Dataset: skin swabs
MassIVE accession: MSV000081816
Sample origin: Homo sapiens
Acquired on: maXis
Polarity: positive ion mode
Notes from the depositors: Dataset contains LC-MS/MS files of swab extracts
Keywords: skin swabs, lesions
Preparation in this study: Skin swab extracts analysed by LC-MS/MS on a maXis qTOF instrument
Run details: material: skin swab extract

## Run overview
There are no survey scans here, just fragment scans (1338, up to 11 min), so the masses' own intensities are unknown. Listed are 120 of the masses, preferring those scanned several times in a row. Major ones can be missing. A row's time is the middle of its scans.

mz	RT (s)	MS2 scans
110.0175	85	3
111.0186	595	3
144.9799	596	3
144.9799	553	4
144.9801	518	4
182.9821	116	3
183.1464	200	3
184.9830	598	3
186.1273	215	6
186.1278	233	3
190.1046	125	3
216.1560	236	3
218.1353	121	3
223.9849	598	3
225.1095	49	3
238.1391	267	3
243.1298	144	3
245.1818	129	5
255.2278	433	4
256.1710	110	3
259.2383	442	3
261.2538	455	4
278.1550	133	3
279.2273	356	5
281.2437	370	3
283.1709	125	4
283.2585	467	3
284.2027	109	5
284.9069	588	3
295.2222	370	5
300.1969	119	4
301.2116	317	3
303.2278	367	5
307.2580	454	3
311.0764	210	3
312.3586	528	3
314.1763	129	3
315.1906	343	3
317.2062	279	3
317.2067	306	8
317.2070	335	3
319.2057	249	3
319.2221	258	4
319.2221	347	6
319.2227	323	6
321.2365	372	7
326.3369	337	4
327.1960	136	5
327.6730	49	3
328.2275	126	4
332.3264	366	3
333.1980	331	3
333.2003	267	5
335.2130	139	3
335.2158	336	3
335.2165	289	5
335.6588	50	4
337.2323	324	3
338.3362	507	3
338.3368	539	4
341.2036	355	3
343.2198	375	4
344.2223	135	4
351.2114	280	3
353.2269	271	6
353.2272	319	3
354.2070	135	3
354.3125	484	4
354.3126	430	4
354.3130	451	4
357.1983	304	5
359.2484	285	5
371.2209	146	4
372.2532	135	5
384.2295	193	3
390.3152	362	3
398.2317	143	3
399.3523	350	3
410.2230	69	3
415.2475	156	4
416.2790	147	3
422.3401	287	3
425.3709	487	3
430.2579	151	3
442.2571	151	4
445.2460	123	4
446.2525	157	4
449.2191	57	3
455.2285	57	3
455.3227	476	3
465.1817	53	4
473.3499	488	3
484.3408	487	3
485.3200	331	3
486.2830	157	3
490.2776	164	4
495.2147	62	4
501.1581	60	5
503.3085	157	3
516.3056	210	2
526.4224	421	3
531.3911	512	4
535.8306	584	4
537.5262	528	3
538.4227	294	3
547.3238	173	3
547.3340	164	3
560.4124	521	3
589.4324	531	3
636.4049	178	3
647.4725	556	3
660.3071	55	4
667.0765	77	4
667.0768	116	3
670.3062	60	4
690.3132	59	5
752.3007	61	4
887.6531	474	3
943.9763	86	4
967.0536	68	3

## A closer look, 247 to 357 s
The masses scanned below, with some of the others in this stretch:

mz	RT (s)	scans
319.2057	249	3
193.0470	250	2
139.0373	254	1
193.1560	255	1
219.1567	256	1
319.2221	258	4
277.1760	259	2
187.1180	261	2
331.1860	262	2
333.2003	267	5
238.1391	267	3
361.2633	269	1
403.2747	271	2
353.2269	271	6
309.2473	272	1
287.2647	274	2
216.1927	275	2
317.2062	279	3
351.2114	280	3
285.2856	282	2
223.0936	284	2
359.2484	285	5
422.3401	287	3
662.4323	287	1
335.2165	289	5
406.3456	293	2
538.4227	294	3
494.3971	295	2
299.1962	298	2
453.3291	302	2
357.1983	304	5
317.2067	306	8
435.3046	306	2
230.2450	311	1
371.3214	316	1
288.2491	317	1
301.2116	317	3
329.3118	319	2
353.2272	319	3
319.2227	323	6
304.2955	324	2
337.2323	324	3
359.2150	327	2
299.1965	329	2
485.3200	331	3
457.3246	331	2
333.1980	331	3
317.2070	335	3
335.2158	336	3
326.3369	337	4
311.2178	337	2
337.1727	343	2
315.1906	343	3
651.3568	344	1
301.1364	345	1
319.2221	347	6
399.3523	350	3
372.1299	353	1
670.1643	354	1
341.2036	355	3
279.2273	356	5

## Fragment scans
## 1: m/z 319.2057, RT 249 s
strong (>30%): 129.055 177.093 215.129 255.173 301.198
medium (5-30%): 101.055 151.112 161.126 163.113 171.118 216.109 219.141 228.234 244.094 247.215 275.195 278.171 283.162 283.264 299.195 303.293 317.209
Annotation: No confident match or formula.

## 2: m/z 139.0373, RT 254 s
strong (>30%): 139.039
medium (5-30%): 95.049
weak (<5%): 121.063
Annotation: Likely formula C7H6O3 ([M+H]+, ion C7H7O3+). This scan alone may not settle the call.
Candidates for C7H6O3 [M+H]+, with the chance of each: Salicylic acid, O=C(O)c1ccccc1O 28%; 2-(5-methylidenefuran-2-ylidene)acetic acid, C=c1ccc(=CC(=O)O)o1 4%; 3-hydroxybenzoic acid, O=C(O)c1cccc(O)c1 3%; other 65%
Peak formulas, by exact mass: 95.049: C6H7O+ (CO2 lost); 139.039: precursor

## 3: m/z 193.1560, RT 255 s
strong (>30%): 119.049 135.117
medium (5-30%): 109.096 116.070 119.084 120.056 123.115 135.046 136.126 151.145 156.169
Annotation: Neutral losses: C2H2O to 151.145.

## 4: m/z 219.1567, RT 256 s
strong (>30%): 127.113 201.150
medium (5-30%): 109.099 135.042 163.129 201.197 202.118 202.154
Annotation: A weak lead: MG 8:0, C11H22O4, [M+H]+.
Peak formulas, by exact mass: 127.113: C8H15O+ (C3H8O3 lost); 201.150: C11H21O3+ (H2O lost)

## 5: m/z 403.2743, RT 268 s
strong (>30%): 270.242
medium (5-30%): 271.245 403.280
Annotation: Best ion formula, uncertain: C20H39N2O6+.
Candidates for C20H38N2O6 [M+H]+, with the chance of each: CCCCCCCCCCCC(=O)N(CCO)CCN(CC(=O)O)CC(=O)O 43%; other 57%
Peak formulas, by exact mass: 270.242: C16H32NO2+; 403.280: precursor

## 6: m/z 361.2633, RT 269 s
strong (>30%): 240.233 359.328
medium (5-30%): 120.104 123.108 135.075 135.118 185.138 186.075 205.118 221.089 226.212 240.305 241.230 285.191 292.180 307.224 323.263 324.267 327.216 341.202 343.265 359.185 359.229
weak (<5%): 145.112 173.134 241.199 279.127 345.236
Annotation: Fragments with one fitting formula: 135.118 C10H15+, 120.104 C5H14NO2+.

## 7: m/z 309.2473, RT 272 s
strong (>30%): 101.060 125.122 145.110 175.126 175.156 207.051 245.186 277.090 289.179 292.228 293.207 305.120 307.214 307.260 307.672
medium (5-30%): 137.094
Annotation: Composition C16H34N2NaO2+; not identified further. Another ion of the same compound would help confirm this.

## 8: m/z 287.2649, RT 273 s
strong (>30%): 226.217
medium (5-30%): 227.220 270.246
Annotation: Likely formula C16H34N2O2 ([M+H]+, ion C16H35N2O2+).
Candidates for C16H34N2O2 [M+H]+, with the chance of each: N-[2-(2-hydroxyethylamino)ethyl]dodecanamide, CCCCCCCCCCCC(=O)NCCNCCO 47%; N-(2-aminoethyl)-N-(2-hydroxyethyl)dodecanamide, CCCCCCCCCCCC(=O)N(CCN)CCO 5%; other 48%
Peak formulas, by exact mass: 226.217: C14H28NO+ (C2H7NO lost)

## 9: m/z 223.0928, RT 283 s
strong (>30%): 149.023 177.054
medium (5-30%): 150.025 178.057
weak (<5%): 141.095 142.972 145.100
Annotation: Unknown.

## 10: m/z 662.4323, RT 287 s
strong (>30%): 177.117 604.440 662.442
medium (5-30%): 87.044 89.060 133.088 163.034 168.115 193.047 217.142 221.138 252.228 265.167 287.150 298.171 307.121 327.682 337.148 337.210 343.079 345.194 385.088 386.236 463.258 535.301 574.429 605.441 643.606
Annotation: Fragments with one fitting formula: 89.060 C4H9O2+, 87.044 C4H7O2+. Often a marker: 89.060 (polyethylene glycol unit); isomers are possible.

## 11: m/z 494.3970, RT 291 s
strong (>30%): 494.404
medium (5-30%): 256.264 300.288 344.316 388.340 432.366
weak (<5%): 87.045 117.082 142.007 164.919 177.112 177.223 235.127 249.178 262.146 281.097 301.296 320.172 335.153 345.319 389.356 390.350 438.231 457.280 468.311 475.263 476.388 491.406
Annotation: Neutral losses: H2O to 476.388. Fragments with one fitting formula: 87.045 C4H7O2+. Candidate ion formulas, none certain: C28H52N3O4+ 0.22.

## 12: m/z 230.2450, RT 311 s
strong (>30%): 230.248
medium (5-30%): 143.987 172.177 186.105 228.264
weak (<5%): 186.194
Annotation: Best ion formula, uncertain: C14H32NO+. This scan alone may not settle the call.

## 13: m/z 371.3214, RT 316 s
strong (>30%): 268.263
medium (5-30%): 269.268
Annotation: Best ion formula, uncertain: C21H43N2O3+.
Peak formulas, by exact mass: 268.263: C17H34NO+

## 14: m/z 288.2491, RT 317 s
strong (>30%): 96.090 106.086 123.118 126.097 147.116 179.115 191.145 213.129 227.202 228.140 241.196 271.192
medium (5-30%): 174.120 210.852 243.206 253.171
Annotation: Unknown.

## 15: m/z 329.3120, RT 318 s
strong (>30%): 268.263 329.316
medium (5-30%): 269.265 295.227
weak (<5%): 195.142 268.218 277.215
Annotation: Likely formula C19H40N2O2 ([M+H]+, ion C19H41N2O2+). This scan alone may not settle the call.
Candidates for C19H40N2O2 [M+H]+, with the chance of each: N,N-dimethyl-3-(tetradecanoylamino)propan-1-amine oxide, CCCCCCCCCCCCCC(=O)NCCC[N+](C)(C)[O-] 42%; other 58%
Peak formulas, by exact mass: 268.263: C17H34NO+ (C2H7NO lost); 329.316: precursor

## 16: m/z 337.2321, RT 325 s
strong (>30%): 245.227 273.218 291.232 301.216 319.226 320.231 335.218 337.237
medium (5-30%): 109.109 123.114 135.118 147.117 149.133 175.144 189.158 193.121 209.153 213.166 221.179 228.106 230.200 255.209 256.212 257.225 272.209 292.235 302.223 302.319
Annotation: Best ion formula, uncertain: C20H33O4+.
Peak formulas, by exact mass: 135.118: C10H15+; 147.117: C11H15+; 149.133: C11H17+; 193.121: C12H17O2+; 209.153: C13H21O2+; 245.227: C18H29+ (C2H4O4 lost); 255.209: C19H27+; 257.225: C19H29+ (CH4O4 lost); 273.218: C19H29O+ (CH2O2 + H2O lost); 291.232: C19H31O2+ (CH2O2 lost); 301.216: C20H29O2+ (2 H2O lost); 319.226: C20H31O3+ (H2O lost); 337.237: precursor

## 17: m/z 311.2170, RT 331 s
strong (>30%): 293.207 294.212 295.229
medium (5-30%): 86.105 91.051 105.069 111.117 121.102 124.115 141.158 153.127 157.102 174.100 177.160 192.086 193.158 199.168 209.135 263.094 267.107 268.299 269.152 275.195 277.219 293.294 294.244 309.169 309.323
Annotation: Neutral losses: H2O to 293.207, 2 H2O to 275.195. Fragments with one fitting formula: 121.102 C9H13+, 111.117 C8H15+.

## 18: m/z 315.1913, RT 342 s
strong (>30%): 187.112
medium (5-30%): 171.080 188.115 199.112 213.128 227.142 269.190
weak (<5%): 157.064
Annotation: Tentatively CC(C)c1ccc2c(c1)C(=O)CC1C(C)(C(=O)O)CCCC21C or a related isomer (C20H26O3, [M+H]+).
Candidates for C20H26O3 [M+H]+, with the chance of each: CC(C)c1ccc2c(c1)C(=O)CC1C(C)(C(=O)O)CCCC21C 32%; other 68%
Peak formulas, by exact mass: 157.064: C11H9O+; 171.080: C12H11O+; 187.112: C13H15O+; 199.112: C14H15O+; 213.128: C15H17O+; 227.142: C16H19O+ (C4H8O2 lost); 269.190: C19H25O+ (CH2O2 lost)

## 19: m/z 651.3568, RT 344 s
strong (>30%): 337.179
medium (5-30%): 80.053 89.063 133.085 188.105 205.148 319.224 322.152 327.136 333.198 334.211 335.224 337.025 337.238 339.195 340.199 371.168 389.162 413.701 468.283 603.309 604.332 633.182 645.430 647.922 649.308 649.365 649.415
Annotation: Appears at about the same time as scan 18, and the two masses fit one molecule, C20H26O3, as [M+H]+ there and [2M+Na]+ here. That would make the ion C40H52NaO6+.
Candidates for C20H26O3 [2M+Na]+, with the chance of each: 4-Oxoretinoic acid, CC(C=CC1=C(C)C(=O)CCC1(C)C)=CC=CC(C)=CC(=O)O 26%; CC(C)c1ccc2c(c1)C(=O)CC1C(C)(C(=O)O)CCCC21C 6%; Taxodione, CC(C)C1=CC2=CC(=O)C3C(C)(C)CCCC3(C)C2=C(O)C1=O 6%; other 62%
Peak formulas, by exact mass: 335.224: C20H31O4+; 371.168: C25H23O3+

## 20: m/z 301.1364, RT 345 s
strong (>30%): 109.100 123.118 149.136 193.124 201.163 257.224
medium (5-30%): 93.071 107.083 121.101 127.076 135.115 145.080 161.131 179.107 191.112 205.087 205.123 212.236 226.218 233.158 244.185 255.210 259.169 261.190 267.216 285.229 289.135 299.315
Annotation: Fragments with one fitting formula: 123.118 C9H15+, 93.071 C7H9+.

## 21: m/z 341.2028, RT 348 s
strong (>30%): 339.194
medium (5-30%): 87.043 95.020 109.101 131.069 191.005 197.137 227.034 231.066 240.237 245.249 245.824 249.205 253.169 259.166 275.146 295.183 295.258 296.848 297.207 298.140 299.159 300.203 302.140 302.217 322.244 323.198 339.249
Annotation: Neutral losses: C3H6 to 299.159. Fragments with one fitting formula: 87.043 C4H7O2+.

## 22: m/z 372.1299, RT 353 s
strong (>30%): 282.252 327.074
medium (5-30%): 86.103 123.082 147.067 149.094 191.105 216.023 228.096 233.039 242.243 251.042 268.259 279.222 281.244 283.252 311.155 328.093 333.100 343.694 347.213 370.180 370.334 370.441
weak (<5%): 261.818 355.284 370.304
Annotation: Neutral losses: C2H7N to 327.074. Fragments with one fitting formula: 123.082 C8H11O+.

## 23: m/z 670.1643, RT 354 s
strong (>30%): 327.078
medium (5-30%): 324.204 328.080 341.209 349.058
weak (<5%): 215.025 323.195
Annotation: Candidate ion formulas, none certain: C28H32NO18+ 0.35.

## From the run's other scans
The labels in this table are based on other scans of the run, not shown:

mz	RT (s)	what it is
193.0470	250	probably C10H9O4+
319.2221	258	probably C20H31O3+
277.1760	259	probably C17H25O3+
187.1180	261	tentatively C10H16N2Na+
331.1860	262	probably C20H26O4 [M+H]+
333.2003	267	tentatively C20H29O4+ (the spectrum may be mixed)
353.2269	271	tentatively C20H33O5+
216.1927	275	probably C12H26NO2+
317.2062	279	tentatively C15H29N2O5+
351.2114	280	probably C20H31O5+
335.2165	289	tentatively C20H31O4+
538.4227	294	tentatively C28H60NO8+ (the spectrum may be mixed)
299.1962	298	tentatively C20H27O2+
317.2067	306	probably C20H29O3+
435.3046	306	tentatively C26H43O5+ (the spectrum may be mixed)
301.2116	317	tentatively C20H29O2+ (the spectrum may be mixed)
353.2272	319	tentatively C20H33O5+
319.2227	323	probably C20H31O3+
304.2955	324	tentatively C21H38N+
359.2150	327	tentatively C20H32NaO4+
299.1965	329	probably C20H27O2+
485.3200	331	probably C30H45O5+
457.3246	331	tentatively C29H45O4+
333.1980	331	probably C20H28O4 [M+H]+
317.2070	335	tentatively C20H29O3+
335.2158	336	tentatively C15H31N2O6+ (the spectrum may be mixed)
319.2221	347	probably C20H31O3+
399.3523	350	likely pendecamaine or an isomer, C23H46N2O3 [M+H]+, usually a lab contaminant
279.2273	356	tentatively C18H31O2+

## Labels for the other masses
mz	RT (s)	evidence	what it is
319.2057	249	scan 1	unlabelled
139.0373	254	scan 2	probably C7H6O3 [M+H]+
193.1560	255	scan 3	unlabelled
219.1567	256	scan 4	tentatively MG 8:0, C11H22O4 [M+H]+
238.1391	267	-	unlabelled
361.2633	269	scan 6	unlabelled
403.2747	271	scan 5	tentatively C20H39N2O6+
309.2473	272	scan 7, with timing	probably [M+Na]+ of the molecule that gives 287.2647 (C16H34N2O2)
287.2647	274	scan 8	probably C16H34N2O2 [M+H]+
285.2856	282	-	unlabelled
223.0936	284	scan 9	unlabelled
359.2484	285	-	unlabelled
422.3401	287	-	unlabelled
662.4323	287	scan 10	unlabelled
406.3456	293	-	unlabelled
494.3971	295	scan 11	unlabelled
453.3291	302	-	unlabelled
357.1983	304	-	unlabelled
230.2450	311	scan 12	tentatively C14H32NO+
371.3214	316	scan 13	tentatively C21H43N2O3+
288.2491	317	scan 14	unlabelled
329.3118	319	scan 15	probably C19H40N2O2 [M+H]+
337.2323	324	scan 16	tentatively C20H33O4+
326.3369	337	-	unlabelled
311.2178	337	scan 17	unlabelled
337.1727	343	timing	probably [M+Na]+ of the molecule that gives 315.1906 (tentatively CC(C)c1ccc2c(c1)C(=O)CC1C(C)(C(=O)O)CCCC21C or an isomer)
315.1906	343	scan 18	tentatively CC(C)c1ccc2c(c1)C(=O)CC1C(C)(C(=O)O)CCCC21C or an isomer, C20H26O3 [M+H]+
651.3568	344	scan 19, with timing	probably [2M+Na]+ of the molecule that gives 315.1906 (tentatively CC(C)c1ccc2c(c1)C(=O)CC1C(C)(C(=O)O)CCCC21C or an isomer)
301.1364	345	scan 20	unlabelled
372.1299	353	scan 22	unlabelled
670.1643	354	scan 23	unlabelled
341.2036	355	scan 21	unlabelled

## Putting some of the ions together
- At 274 s, 2 masses probably come from one molecule, C16H34N2O2: 287.2647 [M+H]+ and 309.2473 [M+Na]+.
- At 343 s, 3 masses probably come from one molecule, tentatively CC(C)c1ccc2c(c1)C(=O)CC1C(C)(C(=O)O)CCCC21C or an isomer (C20H26O3): 315.1906 [M+H]+, 337.1727 [M+Na]+ and 651.3568 [2M+Na]+.